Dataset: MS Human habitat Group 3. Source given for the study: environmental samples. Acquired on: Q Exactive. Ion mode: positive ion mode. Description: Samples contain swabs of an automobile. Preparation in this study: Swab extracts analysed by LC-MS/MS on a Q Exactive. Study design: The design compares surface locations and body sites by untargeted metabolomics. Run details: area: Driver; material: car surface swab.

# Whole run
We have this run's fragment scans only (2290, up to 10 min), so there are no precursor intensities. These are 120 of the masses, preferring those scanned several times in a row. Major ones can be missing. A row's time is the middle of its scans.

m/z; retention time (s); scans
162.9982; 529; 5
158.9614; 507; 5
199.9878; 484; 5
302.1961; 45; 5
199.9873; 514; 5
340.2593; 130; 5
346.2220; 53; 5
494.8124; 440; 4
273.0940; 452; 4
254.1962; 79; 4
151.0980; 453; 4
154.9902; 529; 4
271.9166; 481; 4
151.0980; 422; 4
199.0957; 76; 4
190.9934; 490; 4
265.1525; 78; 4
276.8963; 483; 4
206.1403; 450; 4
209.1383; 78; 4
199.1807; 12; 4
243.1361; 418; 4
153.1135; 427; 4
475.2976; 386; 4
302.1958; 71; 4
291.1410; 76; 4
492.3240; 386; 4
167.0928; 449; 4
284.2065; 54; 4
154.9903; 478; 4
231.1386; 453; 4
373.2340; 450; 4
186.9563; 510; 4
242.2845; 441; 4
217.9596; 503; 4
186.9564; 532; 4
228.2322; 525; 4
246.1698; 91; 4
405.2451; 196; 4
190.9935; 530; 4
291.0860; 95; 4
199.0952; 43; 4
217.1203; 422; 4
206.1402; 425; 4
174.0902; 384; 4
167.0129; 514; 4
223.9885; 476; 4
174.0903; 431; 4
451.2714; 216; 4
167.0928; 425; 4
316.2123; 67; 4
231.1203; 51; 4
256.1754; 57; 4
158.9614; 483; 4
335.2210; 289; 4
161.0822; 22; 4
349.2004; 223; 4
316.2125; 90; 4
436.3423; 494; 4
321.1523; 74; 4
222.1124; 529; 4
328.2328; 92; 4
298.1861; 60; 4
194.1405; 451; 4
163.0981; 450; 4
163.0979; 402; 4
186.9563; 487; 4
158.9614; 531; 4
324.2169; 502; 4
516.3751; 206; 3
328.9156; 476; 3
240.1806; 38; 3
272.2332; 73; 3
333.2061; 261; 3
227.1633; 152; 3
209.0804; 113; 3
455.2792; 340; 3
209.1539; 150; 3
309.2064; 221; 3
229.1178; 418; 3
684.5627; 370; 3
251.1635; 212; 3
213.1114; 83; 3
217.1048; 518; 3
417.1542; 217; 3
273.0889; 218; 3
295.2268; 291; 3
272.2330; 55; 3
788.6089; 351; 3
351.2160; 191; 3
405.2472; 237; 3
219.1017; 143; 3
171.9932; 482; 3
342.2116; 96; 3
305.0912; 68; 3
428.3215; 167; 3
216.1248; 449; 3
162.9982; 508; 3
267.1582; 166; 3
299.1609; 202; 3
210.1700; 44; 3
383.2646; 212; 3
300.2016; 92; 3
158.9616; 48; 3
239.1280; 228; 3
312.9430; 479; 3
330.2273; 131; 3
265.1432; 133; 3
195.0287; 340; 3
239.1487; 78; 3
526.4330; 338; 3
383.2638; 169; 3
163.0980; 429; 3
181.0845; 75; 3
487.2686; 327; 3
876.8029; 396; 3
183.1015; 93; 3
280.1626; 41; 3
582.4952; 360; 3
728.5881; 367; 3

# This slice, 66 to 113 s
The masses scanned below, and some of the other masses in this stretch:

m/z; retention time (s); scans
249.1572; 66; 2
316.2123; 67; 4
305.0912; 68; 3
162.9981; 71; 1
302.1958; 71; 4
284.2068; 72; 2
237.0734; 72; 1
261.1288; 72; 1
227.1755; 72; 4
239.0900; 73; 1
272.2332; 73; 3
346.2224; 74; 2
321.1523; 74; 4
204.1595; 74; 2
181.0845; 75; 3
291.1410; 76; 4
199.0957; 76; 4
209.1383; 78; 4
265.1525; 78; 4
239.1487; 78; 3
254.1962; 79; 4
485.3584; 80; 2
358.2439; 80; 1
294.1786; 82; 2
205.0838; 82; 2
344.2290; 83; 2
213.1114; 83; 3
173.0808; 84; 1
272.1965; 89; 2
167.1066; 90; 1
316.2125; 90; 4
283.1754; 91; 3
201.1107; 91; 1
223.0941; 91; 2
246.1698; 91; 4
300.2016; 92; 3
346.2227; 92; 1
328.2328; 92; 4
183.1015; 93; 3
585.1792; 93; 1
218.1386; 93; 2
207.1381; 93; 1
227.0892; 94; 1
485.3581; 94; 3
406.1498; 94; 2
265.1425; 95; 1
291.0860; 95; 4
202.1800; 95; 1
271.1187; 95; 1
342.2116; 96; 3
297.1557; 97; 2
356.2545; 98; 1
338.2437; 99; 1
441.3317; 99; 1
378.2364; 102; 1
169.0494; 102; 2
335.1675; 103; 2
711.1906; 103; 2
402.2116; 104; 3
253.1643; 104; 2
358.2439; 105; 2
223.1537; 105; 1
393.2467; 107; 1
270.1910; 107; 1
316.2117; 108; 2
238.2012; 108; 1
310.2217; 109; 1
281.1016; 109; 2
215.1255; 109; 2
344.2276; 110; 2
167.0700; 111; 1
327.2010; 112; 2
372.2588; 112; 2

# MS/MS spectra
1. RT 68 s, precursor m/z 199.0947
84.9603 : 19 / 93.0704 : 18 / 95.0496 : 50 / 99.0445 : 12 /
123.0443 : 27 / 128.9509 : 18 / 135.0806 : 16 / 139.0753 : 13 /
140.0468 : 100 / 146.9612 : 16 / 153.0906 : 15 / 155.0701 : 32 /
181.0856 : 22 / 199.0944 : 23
Precursor loses H2O to 181.0856, CH2O2 to 153.0906. Small ions: 135.0806 C9H11O+, 123.0443 C7H7O2+.

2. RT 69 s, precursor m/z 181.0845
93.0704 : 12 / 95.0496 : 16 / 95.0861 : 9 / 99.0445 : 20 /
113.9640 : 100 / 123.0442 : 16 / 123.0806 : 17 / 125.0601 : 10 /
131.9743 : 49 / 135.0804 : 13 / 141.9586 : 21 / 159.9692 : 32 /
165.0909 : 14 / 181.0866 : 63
Small ions: 135.0804 C9H11O+, 123.0806 C8H11O+, 123.0442 C7H7O2+, 99.0445 C5H7O2+, 95.0496 C6H7O+.

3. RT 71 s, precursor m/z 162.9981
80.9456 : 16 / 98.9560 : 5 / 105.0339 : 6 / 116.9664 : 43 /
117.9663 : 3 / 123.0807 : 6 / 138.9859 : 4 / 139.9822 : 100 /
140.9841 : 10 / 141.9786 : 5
Likely inorganic or metal-containing ion.

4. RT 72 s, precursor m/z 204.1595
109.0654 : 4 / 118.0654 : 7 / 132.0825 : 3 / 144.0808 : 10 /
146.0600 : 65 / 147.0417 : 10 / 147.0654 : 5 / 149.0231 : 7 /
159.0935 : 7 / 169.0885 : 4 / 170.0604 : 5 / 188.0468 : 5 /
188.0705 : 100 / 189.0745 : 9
Tentative composition C10H22NO3+. The call may need more than this one scan. Much of the strong signal is not assigned to this ion.

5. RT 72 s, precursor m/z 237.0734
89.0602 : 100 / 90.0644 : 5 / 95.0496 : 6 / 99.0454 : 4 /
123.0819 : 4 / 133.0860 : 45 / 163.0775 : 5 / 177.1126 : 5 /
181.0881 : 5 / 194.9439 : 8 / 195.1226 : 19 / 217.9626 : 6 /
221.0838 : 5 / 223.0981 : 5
Likely formula C10H14O5 ([M+Na]+, ion C10H14NaO5+). This ion alone may not settle the call.

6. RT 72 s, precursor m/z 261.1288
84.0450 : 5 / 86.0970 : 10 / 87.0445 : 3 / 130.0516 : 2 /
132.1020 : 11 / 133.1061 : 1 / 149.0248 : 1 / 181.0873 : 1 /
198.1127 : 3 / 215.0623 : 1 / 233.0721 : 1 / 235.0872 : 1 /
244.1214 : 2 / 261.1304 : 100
Small ions: 132.1020 C6H14NO2+, 87.0445 C4H7O2+, 86.0970 C5H12N+, 84.0450 C4H6NO+.

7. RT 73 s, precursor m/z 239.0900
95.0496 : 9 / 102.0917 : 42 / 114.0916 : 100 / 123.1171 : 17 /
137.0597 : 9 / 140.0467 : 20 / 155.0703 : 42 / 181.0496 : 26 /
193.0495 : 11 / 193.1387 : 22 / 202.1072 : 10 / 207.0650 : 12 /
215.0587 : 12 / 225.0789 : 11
Precursor loses CH4O to 207.0650, C2H6O to 193.0495. Tentative composition C10H16NaO5+. This scan alone may not settle the call. Much of the strong signal is not assigned to this ion.

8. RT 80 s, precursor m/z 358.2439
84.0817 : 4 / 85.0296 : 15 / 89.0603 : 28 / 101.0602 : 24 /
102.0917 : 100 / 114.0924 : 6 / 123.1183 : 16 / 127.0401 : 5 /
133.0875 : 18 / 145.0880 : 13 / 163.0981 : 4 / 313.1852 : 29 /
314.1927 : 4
Small ions: 102.0917 C5H12NO+, 101.0602 C5H9O2+, 89.0603 C4H9O2+.

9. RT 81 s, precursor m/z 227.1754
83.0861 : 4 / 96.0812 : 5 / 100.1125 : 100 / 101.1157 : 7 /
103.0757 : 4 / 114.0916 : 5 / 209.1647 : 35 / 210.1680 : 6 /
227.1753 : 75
Composition C12H23N2O2+; not identified further.

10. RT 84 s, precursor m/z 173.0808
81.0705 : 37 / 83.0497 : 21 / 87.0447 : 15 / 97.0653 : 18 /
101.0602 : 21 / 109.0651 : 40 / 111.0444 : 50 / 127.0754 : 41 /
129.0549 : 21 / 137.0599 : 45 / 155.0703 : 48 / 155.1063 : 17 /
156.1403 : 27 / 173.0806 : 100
Composition C8H13O4+; not identified further.

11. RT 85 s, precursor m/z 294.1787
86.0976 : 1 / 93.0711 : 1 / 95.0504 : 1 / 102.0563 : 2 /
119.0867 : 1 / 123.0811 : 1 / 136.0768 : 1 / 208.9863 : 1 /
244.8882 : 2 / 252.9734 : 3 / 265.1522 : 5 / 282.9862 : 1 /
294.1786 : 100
Composition C13H25N3NaO3+; not identified further. This ion alone may not settle the call.

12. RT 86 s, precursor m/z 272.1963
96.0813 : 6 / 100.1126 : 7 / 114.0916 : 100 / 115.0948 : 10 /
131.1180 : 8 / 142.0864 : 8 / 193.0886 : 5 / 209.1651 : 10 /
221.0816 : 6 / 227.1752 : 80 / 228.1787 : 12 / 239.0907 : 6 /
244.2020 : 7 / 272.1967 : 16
Composition C13H26N3O3+; not identified further.
Possible structures for C13H25N3O3 [M+H]+ (probability):
  NC(=O)CCCCCNC(=O)CCCCCNC=O (in silico), p=10%
  other, p=90%

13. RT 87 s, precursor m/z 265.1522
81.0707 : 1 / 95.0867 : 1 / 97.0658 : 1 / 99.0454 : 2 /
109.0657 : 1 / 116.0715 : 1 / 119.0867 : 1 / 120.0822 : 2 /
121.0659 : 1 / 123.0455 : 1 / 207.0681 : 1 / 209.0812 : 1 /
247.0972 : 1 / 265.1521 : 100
Composition C12H22N2NaO3+; not identified further. This ion alone may not settle the call.

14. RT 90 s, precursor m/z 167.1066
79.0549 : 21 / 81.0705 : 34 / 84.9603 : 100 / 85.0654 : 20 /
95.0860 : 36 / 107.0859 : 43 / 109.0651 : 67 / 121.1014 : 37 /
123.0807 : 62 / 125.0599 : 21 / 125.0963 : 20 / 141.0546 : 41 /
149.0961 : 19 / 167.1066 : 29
Precursor loses C2H2O to 125.0963, C3H6 to 125.0599, CH2O2 to 121.1014, C2H4O2 to 107.0859. Likely formula C10H14O2 ([M+H]+, ion C10H15O2+).

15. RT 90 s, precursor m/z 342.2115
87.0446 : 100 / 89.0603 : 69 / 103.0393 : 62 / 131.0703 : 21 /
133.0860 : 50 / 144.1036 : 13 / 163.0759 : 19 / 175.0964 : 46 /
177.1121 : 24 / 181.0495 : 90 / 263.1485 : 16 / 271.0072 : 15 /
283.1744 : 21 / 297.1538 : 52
Likely formula C14H28O8 ([M+NH4]+, ion C14H32NO8+).

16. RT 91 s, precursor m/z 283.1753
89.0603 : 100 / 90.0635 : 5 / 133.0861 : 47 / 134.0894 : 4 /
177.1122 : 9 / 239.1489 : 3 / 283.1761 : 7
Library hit: Hexaethylene glycol; C12H26O7; [M+H]+; OCCOCCOCCOCCOCCOCCO. A positional isomer or stereoisomer could give the same spectrum.

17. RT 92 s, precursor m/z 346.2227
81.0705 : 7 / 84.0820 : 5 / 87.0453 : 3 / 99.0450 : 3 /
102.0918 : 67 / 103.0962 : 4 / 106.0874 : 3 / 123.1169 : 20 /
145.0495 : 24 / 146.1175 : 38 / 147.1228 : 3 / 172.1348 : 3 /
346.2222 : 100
Likely formula C17H31NO6 ([M+H]+, ion C17H32NO6+).
Possible structures for C17H31NO6 [M+H]+ (probability):
  CC1(C)CC(O)CC(C)(C)N1CCOCCOC(=O)CCC(=O)O (in silico), p=15%
  other, p=85%

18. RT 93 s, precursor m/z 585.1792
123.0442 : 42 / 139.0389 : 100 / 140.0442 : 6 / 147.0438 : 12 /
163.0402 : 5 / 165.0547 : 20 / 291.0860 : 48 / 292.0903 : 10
Composition C26H33O15+; not identified further. Class: Flavonoids.

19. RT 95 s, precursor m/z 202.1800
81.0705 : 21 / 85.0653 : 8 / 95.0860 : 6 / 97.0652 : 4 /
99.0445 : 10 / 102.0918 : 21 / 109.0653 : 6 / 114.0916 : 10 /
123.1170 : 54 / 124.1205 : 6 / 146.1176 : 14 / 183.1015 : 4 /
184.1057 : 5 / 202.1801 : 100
Composition C11H24NO2+; not identified further.

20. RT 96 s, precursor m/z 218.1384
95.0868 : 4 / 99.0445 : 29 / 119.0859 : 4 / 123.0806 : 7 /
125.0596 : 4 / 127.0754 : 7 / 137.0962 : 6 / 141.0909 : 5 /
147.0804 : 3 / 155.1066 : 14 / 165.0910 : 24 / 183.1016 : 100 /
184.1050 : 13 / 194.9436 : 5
Likely formula C10H16O4 ([M+NH4]+, ion C10H20NO4+).
Possible structures for C10H16O4 [M+NH4]+ (probability):
  6,9-dioxo-decanoic acid, CC(=O)CCC(=O)CCCCC(=O)O, p=18%
  other, p=82%

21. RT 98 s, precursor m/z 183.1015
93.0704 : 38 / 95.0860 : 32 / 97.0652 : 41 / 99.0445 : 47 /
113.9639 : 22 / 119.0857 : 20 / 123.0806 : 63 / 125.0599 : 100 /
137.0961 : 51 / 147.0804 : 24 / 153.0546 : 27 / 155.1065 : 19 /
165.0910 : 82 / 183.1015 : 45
Comes out with scan 20, and together they fit one molecule, C10H16O4, as [M+NH4]+ there and [M+H-H2O]+ here. The ion is then C10H15O3+.

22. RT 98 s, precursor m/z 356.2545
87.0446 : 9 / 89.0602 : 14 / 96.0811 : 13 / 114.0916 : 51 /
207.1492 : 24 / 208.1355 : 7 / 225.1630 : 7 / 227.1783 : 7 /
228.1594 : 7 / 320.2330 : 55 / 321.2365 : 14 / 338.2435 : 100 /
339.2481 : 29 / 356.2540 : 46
Likely formula C18H33N3O4 ([M+H]+, ion C18H34N3O4+).

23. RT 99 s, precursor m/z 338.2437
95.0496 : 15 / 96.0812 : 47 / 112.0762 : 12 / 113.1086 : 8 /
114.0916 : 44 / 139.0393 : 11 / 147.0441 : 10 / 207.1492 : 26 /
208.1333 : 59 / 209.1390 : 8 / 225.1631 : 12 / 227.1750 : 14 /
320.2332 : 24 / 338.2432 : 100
Appears at about the same time as scan 22, and together they fit one molecule, C18H33N3O4, as [M+H]+ there and [M+H-H2O]+ here. So this ion is probably C18H32N3O3+.

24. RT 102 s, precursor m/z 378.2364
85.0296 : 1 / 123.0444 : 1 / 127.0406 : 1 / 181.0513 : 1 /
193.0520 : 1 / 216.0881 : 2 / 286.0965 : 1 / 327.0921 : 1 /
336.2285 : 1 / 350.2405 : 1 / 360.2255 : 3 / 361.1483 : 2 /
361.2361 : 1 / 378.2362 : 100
Comes out with scan 22, and the two masses fit one molecule, C18H33N3O4, as [M+H]+ there and [M+Na]+ here. That would make the ion C18H33N3NaO4+.

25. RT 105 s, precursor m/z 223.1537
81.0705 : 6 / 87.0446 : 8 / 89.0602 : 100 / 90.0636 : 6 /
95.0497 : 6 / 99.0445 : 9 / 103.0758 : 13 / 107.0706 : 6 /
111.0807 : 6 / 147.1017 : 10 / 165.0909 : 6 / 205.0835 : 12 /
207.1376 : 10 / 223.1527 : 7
Likely formula C10H22O5 ([M+H]+, ion C10H23O5+). Class: Organooxygen compounds.
Possible structures for C10H22O5 [M+H]+ (probability):
  CC(O)COC(C)COCCOCCO (in silico), p=9%
  Tetraglyme, COCCOCCOCCOCCOC, p=3%
  other, p=88%

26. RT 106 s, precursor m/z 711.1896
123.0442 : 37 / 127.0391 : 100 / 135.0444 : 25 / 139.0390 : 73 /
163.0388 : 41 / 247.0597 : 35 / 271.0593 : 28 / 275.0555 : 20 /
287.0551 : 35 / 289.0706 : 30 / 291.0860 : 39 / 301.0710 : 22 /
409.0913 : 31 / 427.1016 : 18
Likely formula C35H34O16 ([M+H]+, ion C35H35O16+). Class: Flavonoids.
Possible structures for C35H34O16 [M+H]+ (probability):
  Oc1cc(O)c2c(c1)OC(c1ccc(O)c(O)c1)C(OC1OCC(O)C(O)C1O)C2c1c(O)cc(O)c2c1OC(c1ccc(O)c(O)c1)C(O)C2 (in silico), p=16%
  Oc1cc(O)c2c(c1)OC(c1ccc(O)c(O)c1)C(O)C2c1c(OC2OCC(O)C(O)C2O)cc(O)c2c1OC(c1ccc(O)c(O)c1)C(O)C2, p=6%
  other, p=78%

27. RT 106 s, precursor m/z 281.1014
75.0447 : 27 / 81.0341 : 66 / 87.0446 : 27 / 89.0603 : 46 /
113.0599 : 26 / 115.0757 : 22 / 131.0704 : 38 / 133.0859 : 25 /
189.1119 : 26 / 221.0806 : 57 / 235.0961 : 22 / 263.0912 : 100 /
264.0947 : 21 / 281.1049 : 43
Composition C14H17O6+; not identified further.

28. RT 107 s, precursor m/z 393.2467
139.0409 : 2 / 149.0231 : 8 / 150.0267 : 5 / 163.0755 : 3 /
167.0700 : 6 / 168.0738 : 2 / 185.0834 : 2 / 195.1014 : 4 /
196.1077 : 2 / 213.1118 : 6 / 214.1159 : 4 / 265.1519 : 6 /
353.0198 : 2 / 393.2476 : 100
Likely formula C18H34N4O4 ([M+Na]+, ion C18H34N4NaO4+). This ion alone may not settle the call.

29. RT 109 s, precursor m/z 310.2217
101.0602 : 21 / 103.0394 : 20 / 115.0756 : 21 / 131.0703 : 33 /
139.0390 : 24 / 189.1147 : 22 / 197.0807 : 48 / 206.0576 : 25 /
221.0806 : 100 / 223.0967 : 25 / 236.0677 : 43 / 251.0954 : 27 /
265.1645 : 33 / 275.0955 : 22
Precursor loses C2H7N to 265.1645. Small ions: 103.0394 C4H7O3+, 101.0602 C5H9O2+.

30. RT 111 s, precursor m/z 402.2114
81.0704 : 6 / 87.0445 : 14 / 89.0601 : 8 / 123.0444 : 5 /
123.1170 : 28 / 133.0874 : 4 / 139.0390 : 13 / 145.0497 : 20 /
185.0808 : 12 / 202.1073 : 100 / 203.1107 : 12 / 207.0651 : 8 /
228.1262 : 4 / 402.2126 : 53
Likely formula C19H31NO8 ([M+H]+, ion C19H32NO8+).
Possible structures for C19H31NO8 [M+H]+ (probability):
  CC1(C)CC(OC(=O)CCC(=O)O)CC(C)(C)N1CCOC(=O)CCC(=O)O (in silico), p=22%
  other, p=78%

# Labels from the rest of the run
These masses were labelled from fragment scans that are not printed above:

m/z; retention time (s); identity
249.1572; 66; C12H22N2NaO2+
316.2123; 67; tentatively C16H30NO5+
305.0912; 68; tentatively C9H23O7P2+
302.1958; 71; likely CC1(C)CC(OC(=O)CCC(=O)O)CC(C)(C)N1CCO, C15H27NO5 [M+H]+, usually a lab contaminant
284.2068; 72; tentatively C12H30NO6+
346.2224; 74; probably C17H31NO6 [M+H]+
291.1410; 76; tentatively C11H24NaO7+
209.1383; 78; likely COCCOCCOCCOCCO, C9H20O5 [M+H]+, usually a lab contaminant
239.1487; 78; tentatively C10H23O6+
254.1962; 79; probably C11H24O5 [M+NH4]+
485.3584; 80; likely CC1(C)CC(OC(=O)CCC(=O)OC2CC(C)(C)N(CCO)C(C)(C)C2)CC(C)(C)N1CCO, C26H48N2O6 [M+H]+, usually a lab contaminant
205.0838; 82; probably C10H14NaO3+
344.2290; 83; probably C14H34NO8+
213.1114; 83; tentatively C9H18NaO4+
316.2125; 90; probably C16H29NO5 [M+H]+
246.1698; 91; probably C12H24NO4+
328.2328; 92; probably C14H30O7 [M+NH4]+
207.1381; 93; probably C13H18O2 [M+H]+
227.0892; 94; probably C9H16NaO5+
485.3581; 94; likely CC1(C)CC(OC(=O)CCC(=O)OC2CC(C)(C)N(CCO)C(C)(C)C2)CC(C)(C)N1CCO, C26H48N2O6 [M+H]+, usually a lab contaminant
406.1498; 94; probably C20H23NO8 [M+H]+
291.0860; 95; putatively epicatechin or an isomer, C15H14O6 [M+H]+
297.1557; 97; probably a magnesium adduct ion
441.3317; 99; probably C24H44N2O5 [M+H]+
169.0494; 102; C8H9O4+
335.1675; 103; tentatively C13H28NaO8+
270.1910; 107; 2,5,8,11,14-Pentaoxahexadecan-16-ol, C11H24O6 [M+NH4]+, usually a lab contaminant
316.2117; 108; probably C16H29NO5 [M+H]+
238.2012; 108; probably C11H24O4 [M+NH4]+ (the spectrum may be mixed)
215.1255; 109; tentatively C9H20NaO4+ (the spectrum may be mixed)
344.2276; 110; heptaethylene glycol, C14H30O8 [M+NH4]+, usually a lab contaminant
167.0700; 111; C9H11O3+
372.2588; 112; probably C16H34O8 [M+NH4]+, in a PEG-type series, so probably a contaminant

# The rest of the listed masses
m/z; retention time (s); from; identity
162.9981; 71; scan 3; probably an inorganic or metal-containing ion
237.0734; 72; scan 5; probably C10H14O5 [M+Na]+
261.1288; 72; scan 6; not assigned
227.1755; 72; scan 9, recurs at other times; C12H23N2O2+ (perhaps background, or a peak's tail)
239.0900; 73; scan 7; tentatively C10H16NaO5+ (the spectrum may be mixed)
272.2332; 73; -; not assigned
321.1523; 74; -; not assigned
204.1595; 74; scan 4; tentatively C10H22NO3+ (the spectrum may be mixed)
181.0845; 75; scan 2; not assigned
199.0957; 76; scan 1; not assigned
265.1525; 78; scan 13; probably C12H22N2NaO3+
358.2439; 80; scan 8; not assigned
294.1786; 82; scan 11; probably C13H25N3NaO3+
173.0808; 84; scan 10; C8H13O4+
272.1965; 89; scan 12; C13H26N3O3+
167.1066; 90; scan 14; probably C10H14O2 [M+H]+
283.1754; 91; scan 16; putatively Hexaethylene glycol, C12H26O7 [M+H]+, usually a lab contaminant
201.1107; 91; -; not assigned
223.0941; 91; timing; probably [M+Na]+ of the molecule that gives 218.1386 (C10H16O4)
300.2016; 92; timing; probably [M+NH4]+ of the molecule that gives 283.1754 (putatively Hexaethylene glycol), usually a lab contaminant
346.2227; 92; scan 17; probably C17H31NO6 [M+H]+
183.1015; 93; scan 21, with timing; probably [M+H-H2O]+ of the molecule that gives 218.1386 (C10H16O4)
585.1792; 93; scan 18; C26H33O15+
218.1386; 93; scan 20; probably C10H16O4 [M+NH4]+
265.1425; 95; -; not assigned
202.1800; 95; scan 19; C11H24NO2+
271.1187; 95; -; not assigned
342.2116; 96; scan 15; probably C14H28O8 [M+NH4]+
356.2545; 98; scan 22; probably C18H33N3O4 [M+H]+
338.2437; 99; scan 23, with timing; probably [M+H-H2O]+ of the molecule that gives 356.2545 (C18H33N3O4)
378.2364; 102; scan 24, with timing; probably [M+Na]+ of the molecule that gives 356.2545 (C18H33N3O4)
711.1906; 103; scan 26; probably C35H34O16 [M+H]+
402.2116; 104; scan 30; probably C19H31NO8 [M+H]+
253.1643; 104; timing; probably [M+H]+ of the molecule that gives 270.1910 (2,5,8,11,14-Pentaoxahexadecan-16-ol), usually a lab contaminant
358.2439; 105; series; probably a PEG-type polymer or detergent, in a series 44.026 Da apart in neutral mass
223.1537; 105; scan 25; probably C10H22O5 [M+H]+
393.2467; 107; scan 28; probably C18H34N4O4 [M+Na]+
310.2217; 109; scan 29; not assigned
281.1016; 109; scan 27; C14H17O6+
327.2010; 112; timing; probably [M+H]+ of the molecule that gives 344.2276 (heptaethylene glycol), usually a lab contaminant

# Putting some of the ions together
- At 91 s, 2 masses probably come from one molecule, putatively Hexaethylene glycol (C12H26O7), usually a lab contaminant: 283.1754 [M+H]+ and 300.2016 [M+NH4]+.
- At 93 s, 3 masses probably come from one molecule, C10H16O4: 218.1386 [M+NH4]+, 223.0941 [M+Na]+ and 183.1015 [M+H-H2O]+.
- At 98 s, 3 masses probably come from one molecule, C18H33N3O4: 356.2545 [M+H]+, 378.2364 [M+Na]+ and 338.2437 [M+H-H2O]+.
- At 107 s, 2 masses probably come from one molecule, 2,5,8,11,14-Pentaoxahexadecan-16-ol (C11H24O6), usually a lab contaminant: 270.1910 [M+NH4]+ and 253.1643 [M+H]+.
- At 110 s, 2 masses probably come from one molecule, heptaethylene glycol (C14H30O8), usually a lab contaminant: 344.2276 [M+NH4]+ and 327.2010 [M+H]+.